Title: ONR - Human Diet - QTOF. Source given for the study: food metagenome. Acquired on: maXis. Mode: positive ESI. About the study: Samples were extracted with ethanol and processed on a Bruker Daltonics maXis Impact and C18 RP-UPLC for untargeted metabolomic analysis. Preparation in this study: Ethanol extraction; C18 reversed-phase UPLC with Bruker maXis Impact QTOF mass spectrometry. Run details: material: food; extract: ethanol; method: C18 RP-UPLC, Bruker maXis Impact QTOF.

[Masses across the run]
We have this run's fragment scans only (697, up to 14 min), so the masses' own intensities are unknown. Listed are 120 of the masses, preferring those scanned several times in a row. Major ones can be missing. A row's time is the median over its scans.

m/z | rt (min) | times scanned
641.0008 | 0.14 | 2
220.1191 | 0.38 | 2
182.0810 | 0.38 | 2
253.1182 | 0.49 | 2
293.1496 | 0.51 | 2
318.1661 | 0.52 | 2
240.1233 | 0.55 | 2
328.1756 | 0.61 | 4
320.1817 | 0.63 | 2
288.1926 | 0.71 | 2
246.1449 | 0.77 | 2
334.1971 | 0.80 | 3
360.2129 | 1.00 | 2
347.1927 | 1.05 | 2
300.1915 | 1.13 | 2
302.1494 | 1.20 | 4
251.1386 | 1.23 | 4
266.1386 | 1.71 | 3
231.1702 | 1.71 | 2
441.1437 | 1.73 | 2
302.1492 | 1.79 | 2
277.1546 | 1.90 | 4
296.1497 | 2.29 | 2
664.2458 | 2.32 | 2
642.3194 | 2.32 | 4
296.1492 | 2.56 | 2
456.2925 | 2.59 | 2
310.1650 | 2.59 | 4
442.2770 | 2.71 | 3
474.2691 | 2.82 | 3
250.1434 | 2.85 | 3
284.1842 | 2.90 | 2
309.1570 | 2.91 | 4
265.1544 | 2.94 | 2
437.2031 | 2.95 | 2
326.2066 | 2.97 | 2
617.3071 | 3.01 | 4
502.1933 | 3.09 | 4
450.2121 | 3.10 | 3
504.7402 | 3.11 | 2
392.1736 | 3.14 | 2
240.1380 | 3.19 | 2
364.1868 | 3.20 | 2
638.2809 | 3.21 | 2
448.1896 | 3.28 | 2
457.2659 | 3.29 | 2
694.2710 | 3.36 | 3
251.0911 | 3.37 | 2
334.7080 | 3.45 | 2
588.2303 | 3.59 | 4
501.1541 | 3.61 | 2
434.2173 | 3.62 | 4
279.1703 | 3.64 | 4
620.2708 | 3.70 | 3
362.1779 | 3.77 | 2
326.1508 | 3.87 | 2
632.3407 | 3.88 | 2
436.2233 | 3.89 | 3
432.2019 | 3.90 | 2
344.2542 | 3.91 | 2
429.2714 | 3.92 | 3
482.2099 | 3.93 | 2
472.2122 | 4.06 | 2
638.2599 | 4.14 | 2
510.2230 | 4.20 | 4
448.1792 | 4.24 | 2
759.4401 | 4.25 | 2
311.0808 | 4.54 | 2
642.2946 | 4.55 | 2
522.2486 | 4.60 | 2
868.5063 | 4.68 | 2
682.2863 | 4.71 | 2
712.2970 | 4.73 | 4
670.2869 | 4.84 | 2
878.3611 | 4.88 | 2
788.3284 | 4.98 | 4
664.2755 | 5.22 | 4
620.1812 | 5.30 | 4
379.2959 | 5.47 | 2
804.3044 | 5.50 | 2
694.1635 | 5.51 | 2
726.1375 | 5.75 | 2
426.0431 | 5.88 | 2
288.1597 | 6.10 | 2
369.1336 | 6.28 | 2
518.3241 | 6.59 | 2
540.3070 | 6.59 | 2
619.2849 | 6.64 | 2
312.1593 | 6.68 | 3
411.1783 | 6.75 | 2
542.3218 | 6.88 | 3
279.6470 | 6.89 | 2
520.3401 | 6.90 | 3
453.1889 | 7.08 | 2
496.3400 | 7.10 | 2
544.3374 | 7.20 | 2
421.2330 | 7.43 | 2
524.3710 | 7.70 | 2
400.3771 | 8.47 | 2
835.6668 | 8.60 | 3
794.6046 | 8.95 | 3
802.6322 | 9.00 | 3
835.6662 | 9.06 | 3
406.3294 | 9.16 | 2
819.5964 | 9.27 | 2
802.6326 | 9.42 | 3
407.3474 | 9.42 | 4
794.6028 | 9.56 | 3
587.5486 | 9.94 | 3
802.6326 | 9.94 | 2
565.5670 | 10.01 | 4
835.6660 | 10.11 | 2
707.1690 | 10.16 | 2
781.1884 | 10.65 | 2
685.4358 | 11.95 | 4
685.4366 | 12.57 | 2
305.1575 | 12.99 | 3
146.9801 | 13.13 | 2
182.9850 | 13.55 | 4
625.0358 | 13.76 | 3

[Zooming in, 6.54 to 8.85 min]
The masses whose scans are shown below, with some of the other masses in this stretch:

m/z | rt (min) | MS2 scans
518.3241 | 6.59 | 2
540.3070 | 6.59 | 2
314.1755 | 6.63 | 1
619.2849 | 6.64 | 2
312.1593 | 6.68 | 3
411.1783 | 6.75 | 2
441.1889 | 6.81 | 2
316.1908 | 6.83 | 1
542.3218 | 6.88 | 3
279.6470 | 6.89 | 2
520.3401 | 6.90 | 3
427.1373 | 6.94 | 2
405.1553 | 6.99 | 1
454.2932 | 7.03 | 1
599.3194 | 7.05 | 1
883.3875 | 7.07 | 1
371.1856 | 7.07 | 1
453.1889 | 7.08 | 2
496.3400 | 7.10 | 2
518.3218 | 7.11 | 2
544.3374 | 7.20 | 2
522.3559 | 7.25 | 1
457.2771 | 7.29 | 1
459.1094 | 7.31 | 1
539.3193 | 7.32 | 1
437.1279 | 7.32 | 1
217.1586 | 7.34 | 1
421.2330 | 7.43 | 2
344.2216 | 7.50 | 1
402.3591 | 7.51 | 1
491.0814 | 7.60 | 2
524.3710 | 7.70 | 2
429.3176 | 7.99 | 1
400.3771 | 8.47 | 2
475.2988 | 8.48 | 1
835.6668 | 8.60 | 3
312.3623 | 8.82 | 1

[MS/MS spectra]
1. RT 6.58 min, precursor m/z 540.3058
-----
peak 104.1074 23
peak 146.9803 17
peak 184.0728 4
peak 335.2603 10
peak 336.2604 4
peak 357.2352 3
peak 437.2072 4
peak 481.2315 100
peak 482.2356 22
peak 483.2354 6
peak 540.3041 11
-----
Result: Ion C26H48NNaO7P+, likely [M+Na]+ of C26H48NO7P; structure open. Likely class: Glycerophospholipids.
Annotated peaks: m/z 104.1074 C5H14NO+; m/z 335.2603 C24H33N+•; m/z 481.2315 C23H39NaO7P+ (loss of C3H9N); m/z 540.3041 C26H48NNaO7P+ (precursor)

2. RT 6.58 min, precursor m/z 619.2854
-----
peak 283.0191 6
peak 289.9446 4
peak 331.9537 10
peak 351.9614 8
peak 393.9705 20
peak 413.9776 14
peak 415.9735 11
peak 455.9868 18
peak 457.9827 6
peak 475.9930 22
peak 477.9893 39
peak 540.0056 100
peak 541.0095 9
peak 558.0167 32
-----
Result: The ion is C27H49NaO12P+. This scan alone may not settle the call. Much of the strong signal is not assigned to this ion.

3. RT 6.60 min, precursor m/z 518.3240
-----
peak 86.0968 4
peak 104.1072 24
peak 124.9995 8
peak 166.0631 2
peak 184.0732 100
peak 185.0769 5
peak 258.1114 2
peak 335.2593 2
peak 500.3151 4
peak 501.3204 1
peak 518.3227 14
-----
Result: Elutes with scan 1, and together they fit one molecule, C26H48NO7P, as [M+Na]+ there and [M+H]+ here. Fragments are those of a lysophosphatidylcholine. Mass fits LPC 18:3, C26H48NO7P, as [M+H]+.
Annotated peaks: m/z 86.0968 C5H12N+; m/z 104.1072 C5H14NO+; m/z 124.9995 C2H6O4P+; m/z 184.0732 C5H15NO4P+; m/z 518.3227 C26H49NO7P+ (precursor)

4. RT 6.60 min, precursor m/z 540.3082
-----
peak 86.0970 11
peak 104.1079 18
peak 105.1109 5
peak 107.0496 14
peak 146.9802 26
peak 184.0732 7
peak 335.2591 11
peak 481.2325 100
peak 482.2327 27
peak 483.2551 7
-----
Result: Elutes with scan 3, and together they fit one molecule, C26H48NO7P, as [M+H]+ there and [M+Na]+ here. So this ion is probably C26H48NNaO7P+.
Annotated peaks: m/z 86.0970 C5H12N+; m/z 107.0496 C7H7O+; m/z 335.2591 C21H35O3+; m/z 481.2325 C23H39NaO7P+ (loss of C3H9N)

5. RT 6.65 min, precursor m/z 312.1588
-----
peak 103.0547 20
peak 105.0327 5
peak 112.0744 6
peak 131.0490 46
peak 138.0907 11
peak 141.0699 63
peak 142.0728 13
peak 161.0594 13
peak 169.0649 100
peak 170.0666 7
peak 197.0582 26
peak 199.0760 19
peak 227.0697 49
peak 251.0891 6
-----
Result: [M+H]+ of C19H21NO3, probably Piperettine, O=C(C=CC=CC=Cc1ccc2c(c1)OCO2)N1CCCCC1.
Candidates for C19H21NO3 [M+H]+, with the chance of each: 70% Piperettine, O=C(C=CC=CC=Cc1ccc2c(c1)OCO2)N1CCCCC1; 30% none of these
Annotated peaks: m/z 103.0547 C8H7+; m/z 105.0327 C7H5O+; m/z 131.0490 C9H7O+; m/z 138.0907 C8H12NO+ from *C=CC(=O)N1CCCCC1; m/z 141.0699 C11H9+; m/z 161.0594 C10H9O2+; m/z 169.0649 C12H9O+; m/z 199.0760 C13H11O2+ from *C=CC=CC=Cc1ccc2c(c1)OCO2; m/z 227.0697 C14H11O3+ from *C(=O)C=CC=CC=Cc1ccc2c(c1)OCO2

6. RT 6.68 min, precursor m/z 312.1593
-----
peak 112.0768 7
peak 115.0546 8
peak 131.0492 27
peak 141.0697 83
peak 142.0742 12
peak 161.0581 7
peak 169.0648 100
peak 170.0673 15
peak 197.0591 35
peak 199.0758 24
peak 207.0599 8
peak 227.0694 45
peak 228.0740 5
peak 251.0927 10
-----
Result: [M+H]+ of C19H21NO3, probably Piperettine, O=C(C=CC=CC=Cc1ccc2c(c1)OCO2)N1CCCCC1.
Candidates for C19H21NO3 [M+H]+, with the chance of each: 70% Piperettine, O=C(C=CC=CC=Cc1ccc2c(c1)OCO2)N1CCCCC1; 30% none of these
Annotated peaks: m/z 115.0546 C9H7+; m/z 131.0492 C9H7O+; m/z 141.0697 C11H9+; m/z 169.0648 C12H9O+; m/z 197.0591 C13H9O2+; m/z 199.0758 C13H11O2+ from *C=CC=CC=Cc1ccc2c(c1)OCO2; m/z 227.0694 C14H11O3+ from *C(=O)C=CC=CC=Cc1ccc2c(c1)OCO2; m/z 251.0927 C16H13NO2+•

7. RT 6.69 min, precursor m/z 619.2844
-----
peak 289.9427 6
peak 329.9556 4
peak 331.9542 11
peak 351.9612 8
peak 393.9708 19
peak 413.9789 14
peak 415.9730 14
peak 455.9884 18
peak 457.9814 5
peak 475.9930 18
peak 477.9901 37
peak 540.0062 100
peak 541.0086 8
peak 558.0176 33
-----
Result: The ion is C27H49NaO12P+. This scan alone may not settle the call. Much of the strong signal is not assigned to this ion.

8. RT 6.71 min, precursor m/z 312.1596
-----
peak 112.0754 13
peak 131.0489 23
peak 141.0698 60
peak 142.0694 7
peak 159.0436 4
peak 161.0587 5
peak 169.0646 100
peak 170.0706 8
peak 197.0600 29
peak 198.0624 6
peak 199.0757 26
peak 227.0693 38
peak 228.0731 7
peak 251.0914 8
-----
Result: [M+H]+ of C19H21NO3, probably Piperettine, O=C(C=CC=CC=Cc1ccc2c(c1)OCO2)N1CCCCC1.
Candidates for C19H21NO3 [M+H]+, with the chance of each: 70% Piperettine, O=C(C=CC=CC=Cc1ccc2c(c1)OCO2)N1CCCCC1; 30% none of these
Annotated peaks: m/z 112.0754 C6H10NO+ from *C(=O)N1CCCCC1; m/z 131.0489 C9H7O+; m/z 141.0698 C11H9+; m/z 159.0436 C10H7O2+; m/z 161.0587 C10H9O2+; m/z 169.0646 C12H9O+; m/z 197.0600 C13H9O2+; m/z 199.0757 C13H11O2+ from *C=CC=CC=Cc1ccc2c(c1)OCO2; m/z 227.0693 C14H11O3+ from *C(=O)C=CC=CC=Cc1ccc2c(c1)OCO2

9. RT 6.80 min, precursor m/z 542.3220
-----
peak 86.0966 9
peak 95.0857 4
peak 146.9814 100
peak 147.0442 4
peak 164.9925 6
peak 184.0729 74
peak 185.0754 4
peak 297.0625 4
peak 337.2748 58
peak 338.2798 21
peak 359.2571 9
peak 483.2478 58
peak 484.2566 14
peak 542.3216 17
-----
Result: Ion C26H50NNaO7P+, likely [M+Na]+ of C26H50NO7P; structure open.
Annotated peaks: m/z 86.0966 C5H12N+; m/z 95.0857 C7H11+; m/z 146.9814 C2H5NaO4P+; m/z 147.0442 C9H7O2+; m/z 164.9925 C2H7NaO5P+; m/z 337.2748 C21H37O3+; m/z 483.2478 C23H41NaO7P+ (loss of C3H9N); m/z 542.3216 C26H50NNaO7P+ (precursor)

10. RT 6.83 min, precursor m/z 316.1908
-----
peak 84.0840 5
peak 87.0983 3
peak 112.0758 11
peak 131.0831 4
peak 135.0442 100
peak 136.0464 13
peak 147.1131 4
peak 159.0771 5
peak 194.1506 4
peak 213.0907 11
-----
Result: [M+H]+ of C19H25NO3, probably piperettine, O=C(CCCCC=Cc1ccc2c(c1)OCO2)N1CCCCC1.
Candidates for C19H25NO3 [M+H]+, with the chance of each: 77% piperettine, O=C(CCCCC=Cc1ccc2c(c1)OCO2)N1CCCCC1; 23% none of these
Annotated peaks: m/z 112.0758 C6H10NO+ from *C(=O)N1CCCCC1; m/z 135.0442 C8H7O2+; m/z 213.0907 C14H13O2+

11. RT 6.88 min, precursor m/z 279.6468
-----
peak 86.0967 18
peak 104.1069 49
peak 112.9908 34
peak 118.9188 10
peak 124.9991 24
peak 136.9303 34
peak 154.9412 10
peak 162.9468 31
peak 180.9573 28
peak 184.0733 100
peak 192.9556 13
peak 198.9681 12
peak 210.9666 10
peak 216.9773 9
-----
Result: Formula: undetermined. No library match.

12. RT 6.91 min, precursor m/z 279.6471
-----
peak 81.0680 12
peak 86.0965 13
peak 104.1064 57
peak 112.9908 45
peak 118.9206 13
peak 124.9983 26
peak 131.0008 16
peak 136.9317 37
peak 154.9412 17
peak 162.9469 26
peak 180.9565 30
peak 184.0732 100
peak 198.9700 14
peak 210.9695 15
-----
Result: Formula: undetermined. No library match.

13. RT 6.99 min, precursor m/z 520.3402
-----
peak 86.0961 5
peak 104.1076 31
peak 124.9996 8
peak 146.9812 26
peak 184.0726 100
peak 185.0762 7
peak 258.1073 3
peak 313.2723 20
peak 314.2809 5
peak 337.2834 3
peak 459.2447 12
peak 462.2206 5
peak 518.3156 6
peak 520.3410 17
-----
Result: Appears at about the same time as scan 9, and together they fit one molecule, C26H50NO7P, as [M+Na]+ there and [M+H]+ here. Tentatively the lipid LPC 18:2 (C26H50NO7P, [M+H]+).
Annotated peaks: m/z 86.0961 C5H12N+; m/z 104.1076 C5H14NO+; m/z 124.9996 C2H6O4P+; m/z 184.0726 C5H15NO4P+; m/z 313.2723 C19H37O3+; m/z 520.3410 C26H51NO7P+ (precursor)

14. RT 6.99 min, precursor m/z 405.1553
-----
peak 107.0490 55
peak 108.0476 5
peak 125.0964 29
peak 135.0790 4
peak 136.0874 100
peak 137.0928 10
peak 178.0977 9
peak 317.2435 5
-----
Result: Low-mass fragments fit 125.0964 C8H13O+, 107.0490 C7H7O+. Tentative formulas, best first: C22H21N4O4+ 0.47. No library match.

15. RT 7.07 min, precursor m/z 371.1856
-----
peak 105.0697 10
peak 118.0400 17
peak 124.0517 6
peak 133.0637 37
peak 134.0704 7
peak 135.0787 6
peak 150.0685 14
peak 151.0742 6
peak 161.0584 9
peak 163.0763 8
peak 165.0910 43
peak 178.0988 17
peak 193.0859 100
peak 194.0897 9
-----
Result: Low-mass fragments fit 134.0704 C7H8N3+, 105.0697 C8H9+. Formula: undetermined. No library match.

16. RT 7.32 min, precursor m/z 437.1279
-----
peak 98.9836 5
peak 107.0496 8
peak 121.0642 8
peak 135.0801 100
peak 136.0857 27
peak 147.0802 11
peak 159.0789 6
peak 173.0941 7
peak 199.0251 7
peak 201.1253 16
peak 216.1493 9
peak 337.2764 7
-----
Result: Low-mass fragments fit 107.0496 C7H7O+. Tentative formulas, best first: C16H22N4NaO9+ 0.12. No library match.

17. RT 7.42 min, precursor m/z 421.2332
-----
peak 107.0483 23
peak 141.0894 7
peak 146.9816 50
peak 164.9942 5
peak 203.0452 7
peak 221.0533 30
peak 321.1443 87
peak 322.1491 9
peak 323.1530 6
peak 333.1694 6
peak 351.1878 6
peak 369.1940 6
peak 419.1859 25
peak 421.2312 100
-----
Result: Ion formula probably C18H39NaO7P+. The call may need more than this one scan.
Candidates for C18H39O7P [M+Na]+, with the chance of each: 49% Tri(butoxyethyl)phosphate, CCCCOCCOP(=O)(OCCOCCCC)OCCOCCCC; 51% none of these
Annotated peaks: m/z 107.0483 C7H7O+; m/z 141.0894 C6H14NaO2+; m/z 146.9816 C2H5NaO4P+; m/z 321.1443 C12H27NaO6P+; m/z 421.2312 C18H39NaO7P+ (precursor)

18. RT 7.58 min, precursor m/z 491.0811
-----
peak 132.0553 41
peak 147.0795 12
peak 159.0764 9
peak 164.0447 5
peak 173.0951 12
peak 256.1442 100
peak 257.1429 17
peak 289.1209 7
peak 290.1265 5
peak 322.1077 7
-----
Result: Low-mass fragments fit 159.0764 C6H11N2O3+, 132.0553 C7H6N3+. Formula: undetermined. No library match.

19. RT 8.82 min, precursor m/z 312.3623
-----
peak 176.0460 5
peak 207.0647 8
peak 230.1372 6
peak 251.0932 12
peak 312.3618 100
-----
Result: Ion formula probably C21H46N+.

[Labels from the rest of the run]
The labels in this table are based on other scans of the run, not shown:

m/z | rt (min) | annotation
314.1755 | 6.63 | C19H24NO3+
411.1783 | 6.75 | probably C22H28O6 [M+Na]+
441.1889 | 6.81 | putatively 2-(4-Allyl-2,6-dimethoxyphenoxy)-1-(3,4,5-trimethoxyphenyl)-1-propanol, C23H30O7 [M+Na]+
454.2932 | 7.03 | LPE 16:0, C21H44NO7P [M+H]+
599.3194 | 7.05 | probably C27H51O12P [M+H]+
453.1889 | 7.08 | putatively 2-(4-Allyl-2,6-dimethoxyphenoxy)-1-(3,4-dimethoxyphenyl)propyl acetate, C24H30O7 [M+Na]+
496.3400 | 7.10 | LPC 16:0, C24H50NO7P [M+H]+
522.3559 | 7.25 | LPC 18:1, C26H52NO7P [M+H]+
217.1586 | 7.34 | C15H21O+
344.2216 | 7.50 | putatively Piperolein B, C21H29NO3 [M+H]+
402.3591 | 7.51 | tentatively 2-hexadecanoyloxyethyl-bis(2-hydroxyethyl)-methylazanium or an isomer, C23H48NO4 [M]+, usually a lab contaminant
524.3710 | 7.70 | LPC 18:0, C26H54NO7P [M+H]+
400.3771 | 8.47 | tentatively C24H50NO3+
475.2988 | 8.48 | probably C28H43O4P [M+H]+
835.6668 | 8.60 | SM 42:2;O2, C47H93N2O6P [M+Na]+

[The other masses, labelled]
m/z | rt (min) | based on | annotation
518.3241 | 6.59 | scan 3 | LPC 18:3, C26H48NO7P [M+H]+
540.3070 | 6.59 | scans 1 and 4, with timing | probably [M+Na]+ of the molecule that gives 518.3241 (LPC 18:3)
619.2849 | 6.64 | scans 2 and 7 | probably C27H49NaO12P+ (the spectrum may be mixed)
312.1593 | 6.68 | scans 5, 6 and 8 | likely Piperettine, C19H21NO3 [M+H]+
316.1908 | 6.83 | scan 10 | likely piperettine, C19H25NO3 [M+H]+
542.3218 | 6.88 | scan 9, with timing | probably [M+Na]+ of the molecule that gives 520.3401 (tentatively LPC 18:2)
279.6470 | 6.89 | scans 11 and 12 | unlabelled
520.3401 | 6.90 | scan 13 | tentatively LPC 18:2, C26H50NO7P [M+H]+
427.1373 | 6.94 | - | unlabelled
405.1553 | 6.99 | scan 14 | unlabelled
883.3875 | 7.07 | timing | probably [2M+Na]+ of the molecule that gives 453.1889 (C24H30O7)
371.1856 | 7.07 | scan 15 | unlabelled
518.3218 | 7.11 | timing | probably [M+Na]+ of the molecule that gives 496.3400 (LPC 16:0)
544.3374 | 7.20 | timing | probably [M+Na]+ of the molecule that gives 522.3559 (LPC 18:1)
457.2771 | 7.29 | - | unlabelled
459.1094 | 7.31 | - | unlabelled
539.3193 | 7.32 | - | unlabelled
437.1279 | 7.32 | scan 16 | unlabelled
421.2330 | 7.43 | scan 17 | tentatively C18H39NaO7P+
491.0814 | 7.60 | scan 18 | unlabelled
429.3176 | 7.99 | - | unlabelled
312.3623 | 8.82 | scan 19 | tentatively C21H46N+

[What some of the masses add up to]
- At 6.59 min, 2 masses probably come from one molecule, LPC 18:3 (C26H48NO7P): 518.3241 [M+H]+ and 540.3070 [M+Na]+.
- At 6.90 min, 2 masses probably come from one molecule, tentatively LPC 18:2 (C26H50NO7P): 520.3401 [M+H]+ and 542.3218 [M+Na]+.
- At 7.08 min, 2 masses probably come from one molecule, putatively 2-(4-Allyl-2,6-dimethoxyphenoxy)-1-(3,4-dimethoxyphenyl)propyl acetate (C24H30O7): 453.1889 [M+Na]+ and 883.3875 [2M+Na]+.
- At 7.10 min, 2 masses probably come from one molecule, LPC 16:0 (C24H50NO7P): 496.3400 [M+H]+ and 518.3218 [M+Na]+.
- At 7.25 min, 2 masses probably come from one molecule, LPC 18:1 (C26H52NO7P): 522.3559 [M+H]+ and 544.3374 [M+Na]+.